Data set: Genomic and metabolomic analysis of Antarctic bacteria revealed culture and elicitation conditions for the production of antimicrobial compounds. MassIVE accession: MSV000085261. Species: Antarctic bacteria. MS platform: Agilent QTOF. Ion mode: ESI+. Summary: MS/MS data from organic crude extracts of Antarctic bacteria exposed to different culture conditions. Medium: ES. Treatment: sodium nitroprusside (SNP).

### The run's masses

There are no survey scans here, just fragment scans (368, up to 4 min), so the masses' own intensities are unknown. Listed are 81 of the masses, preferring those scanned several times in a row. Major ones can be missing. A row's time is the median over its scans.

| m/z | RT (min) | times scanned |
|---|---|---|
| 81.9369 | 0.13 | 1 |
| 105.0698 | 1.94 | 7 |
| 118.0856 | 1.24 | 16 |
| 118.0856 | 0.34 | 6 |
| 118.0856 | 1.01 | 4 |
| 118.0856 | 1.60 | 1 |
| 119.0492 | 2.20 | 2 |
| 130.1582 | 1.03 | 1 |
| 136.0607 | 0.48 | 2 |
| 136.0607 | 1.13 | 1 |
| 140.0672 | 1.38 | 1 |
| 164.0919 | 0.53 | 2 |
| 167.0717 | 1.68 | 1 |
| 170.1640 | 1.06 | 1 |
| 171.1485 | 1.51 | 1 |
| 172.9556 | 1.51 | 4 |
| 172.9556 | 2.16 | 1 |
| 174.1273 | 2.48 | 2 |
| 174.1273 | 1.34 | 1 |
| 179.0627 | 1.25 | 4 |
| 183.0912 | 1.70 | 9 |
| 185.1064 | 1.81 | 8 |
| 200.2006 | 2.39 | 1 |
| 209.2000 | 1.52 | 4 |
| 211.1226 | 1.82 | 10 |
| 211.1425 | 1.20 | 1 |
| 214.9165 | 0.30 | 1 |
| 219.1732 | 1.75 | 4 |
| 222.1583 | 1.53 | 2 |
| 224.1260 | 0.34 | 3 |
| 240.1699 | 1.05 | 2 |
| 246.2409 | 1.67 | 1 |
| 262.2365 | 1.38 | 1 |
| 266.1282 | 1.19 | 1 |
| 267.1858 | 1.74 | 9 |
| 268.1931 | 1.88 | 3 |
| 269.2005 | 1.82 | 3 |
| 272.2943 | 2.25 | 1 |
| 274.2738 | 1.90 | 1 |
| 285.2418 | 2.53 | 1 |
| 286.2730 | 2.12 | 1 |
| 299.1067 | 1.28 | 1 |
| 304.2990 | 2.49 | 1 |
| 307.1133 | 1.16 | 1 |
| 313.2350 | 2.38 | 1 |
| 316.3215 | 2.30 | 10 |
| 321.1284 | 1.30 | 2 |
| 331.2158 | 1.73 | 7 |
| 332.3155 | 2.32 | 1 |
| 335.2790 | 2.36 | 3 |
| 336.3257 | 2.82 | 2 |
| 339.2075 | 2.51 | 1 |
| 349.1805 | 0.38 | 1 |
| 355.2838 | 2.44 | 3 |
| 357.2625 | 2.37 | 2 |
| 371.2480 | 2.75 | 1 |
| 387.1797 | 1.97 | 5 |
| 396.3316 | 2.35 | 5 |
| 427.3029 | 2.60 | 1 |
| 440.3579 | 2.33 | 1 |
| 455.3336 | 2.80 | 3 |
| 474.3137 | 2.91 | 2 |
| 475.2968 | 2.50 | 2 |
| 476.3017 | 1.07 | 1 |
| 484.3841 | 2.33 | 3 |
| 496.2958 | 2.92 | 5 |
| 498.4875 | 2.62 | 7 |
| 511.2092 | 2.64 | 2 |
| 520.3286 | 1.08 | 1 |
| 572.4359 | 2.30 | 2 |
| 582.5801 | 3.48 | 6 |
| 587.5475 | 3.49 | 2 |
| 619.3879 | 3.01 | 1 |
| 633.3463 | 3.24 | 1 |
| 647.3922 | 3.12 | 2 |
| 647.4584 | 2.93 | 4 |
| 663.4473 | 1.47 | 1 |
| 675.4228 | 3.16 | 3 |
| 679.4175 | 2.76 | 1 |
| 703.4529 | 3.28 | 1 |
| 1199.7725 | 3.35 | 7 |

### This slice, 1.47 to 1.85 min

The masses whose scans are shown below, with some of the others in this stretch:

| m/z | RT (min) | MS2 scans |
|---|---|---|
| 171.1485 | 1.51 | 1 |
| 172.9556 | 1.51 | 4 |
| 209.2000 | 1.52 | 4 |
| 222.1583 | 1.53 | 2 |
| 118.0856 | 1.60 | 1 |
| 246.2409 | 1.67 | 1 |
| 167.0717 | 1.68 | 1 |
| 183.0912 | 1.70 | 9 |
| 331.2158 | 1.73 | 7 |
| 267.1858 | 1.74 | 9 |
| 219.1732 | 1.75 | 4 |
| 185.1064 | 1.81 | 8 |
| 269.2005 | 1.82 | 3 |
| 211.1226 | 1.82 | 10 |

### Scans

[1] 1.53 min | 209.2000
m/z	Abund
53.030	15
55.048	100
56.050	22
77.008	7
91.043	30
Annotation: Best ion formula, uncertain: C13H25N2+. This scan alone may not settle the call. Some main peaks are unassigned, so the spectrum may be mixed.

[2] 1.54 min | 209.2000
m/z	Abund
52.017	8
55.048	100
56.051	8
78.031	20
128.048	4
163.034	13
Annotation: Best ion formula, uncertain: C13H25N2+. This scan alone may not settle the call. Some main peaks are unassigned, so the spectrum may be mixed.

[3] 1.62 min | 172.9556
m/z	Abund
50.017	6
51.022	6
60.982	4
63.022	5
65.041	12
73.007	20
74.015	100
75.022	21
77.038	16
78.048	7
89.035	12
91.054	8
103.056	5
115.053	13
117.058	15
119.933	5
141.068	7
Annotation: Candidate ion formulas, none certain: C7H3Cl2O+ 0.43.

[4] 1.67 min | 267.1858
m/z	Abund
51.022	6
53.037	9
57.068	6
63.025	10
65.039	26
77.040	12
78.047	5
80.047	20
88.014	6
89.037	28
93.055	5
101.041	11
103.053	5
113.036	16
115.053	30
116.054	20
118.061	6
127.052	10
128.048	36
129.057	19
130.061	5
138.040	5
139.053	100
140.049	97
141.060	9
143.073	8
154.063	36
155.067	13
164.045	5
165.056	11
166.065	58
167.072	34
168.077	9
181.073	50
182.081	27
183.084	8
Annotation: Likely calcium adduct ion: CaC14H29NO+.

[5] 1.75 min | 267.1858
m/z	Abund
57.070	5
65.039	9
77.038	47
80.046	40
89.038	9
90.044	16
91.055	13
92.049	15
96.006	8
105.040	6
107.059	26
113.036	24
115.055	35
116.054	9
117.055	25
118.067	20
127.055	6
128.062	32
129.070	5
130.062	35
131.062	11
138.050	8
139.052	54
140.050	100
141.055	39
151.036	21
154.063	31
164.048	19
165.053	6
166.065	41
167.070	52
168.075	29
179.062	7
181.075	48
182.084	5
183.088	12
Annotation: Likely calcium adduct ion: CaC14H29NO+.

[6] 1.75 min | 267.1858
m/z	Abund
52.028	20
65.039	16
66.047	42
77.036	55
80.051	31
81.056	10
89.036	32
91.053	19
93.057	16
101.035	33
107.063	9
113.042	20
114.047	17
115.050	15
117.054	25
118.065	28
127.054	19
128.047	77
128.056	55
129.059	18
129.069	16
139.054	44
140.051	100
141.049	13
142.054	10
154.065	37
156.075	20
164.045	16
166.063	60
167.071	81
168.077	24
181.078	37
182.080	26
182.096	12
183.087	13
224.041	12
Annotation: The ion is C18H23N2+. This scan alone may not settle the call. Some main peaks are unassigned, so the spectrum may be mixed.

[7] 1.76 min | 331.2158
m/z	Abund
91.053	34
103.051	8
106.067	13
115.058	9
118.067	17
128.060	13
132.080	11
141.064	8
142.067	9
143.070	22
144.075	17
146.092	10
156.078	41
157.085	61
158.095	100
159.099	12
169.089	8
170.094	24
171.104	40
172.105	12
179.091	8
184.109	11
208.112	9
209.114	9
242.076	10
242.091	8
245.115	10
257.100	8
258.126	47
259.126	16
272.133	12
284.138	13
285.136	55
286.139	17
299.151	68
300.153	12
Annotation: Best ion formula, uncertain: C23H27N2+. Some main peaks are unassigned, so the spectrum may be mixed.

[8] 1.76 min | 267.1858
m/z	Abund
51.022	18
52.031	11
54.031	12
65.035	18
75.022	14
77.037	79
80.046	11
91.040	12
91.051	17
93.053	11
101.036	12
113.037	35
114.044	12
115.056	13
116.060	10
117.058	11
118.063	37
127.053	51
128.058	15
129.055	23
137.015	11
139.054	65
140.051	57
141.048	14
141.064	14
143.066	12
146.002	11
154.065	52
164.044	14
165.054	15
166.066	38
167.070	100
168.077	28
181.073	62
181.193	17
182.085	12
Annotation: Likely calcium adduct ion: CaC14H29NO+.

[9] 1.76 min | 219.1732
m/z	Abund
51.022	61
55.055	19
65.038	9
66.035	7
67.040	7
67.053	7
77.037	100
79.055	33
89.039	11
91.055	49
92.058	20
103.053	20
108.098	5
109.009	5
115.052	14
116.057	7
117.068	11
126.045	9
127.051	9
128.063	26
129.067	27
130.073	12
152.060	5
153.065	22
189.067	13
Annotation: The ion is C15H23O+. This scan alone may not settle the call. Some main peaks are unassigned, so the spectrum may be mixed.

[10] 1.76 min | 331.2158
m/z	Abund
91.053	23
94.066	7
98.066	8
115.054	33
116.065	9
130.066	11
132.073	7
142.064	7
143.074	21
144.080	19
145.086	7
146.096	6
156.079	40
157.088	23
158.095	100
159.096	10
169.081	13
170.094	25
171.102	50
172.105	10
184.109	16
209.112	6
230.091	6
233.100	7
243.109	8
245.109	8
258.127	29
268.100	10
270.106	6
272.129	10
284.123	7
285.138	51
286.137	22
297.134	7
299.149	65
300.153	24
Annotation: [M]+ of C23H27N2; best candidate, uncertain: CN1C(=CC2=[N+](C)c3ccccc3C2(C)C)C(C)(C)c2ccccc21.
Chance of each structure for C23H27N2 [M]+: CN1C(=CC2=[N+](C)c3ccccc3C2(C)C)C(C)(C)c2ccccc21 (59%); not listed (41%)
Peaks: m/z 91.053 C7H7+; m/z 94.066 C6H8N+; m/z 115.054 C9H7+; m/z 130.066 C9H8N+; m/z 142.064 C10H8N+; m/z 144.080 C10H10N+; m/z 146.096 C10H12N+; m/z 156.079 C11H10N+; m/z 158.095 C11H12N+; m/z 258.127 C19H16N+

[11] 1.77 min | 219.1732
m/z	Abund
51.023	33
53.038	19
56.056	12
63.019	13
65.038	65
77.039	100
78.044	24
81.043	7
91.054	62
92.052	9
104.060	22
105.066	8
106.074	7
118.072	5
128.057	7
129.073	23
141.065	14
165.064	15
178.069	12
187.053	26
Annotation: Likely formula C15H22O ([M+H]+, ion C15H23O+).
Peaks: m/z 51.023 C4H3+; m/z 53.038 C4H5+; m/z 65.038 C5H5+; m/z 77.039 C6H5+; m/z 91.054 C7H7+

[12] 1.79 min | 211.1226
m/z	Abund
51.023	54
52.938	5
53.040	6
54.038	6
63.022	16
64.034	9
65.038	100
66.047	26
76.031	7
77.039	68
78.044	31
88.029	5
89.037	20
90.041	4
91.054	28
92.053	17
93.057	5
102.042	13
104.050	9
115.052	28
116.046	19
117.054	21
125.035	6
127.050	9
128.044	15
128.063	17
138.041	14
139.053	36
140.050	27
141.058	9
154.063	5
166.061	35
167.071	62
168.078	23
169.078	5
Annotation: Likely formula C14H14N2 ([M+H]+, ion C14H15N2+).
Chance of each structure for C14H14N2 [M+H]+: N,N-diphenylaziridin-1-amine, c1ccc(N(c2ccccc2)N2CC2)cc1 (7%); 2-ethenyl-1,1-diphenylhydrazine, C=CNN(c1ccccc1)c1ccccc1 (5%); not listed (88%)
Peaks: m/z 51.023 C4H3+; m/z 63.022 C5H3+; m/z 65.038 C5H5+; m/z 77.039 C6H5+; m/z 89.037 C7H5+; m/z 91.054 C7H7+; m/z 104.050 C7H6N+; m/z 139.053 C11H7+; m/z 140.050 C10H6N+; m/z 154.063 C11H8N+

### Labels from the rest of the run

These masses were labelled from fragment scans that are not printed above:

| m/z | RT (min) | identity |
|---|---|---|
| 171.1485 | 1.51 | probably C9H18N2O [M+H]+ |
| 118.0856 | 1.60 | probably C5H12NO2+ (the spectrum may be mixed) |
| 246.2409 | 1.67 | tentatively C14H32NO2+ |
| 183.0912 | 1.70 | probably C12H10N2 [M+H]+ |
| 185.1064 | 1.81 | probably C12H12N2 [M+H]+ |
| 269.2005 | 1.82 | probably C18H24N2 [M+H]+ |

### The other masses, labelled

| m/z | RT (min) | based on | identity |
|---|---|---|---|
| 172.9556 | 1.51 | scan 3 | unknown |
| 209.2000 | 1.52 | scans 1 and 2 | tentatively C13H25N2+ (the spectrum may be mixed) |
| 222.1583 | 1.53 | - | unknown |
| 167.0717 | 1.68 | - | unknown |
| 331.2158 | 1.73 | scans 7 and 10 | tentatively CN1C(=CC2=[N+](C)c3ccccc3C2(C)C)C(C)(C)c2ccccc21, C23H27N2 [M]+, usually a lab contaminant |
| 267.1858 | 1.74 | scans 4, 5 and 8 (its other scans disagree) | probably a calcium adduct ion |
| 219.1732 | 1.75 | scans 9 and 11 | probably C15H22O [M+H]+ |
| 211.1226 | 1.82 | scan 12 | probably C14H14N2 [M+H]+ |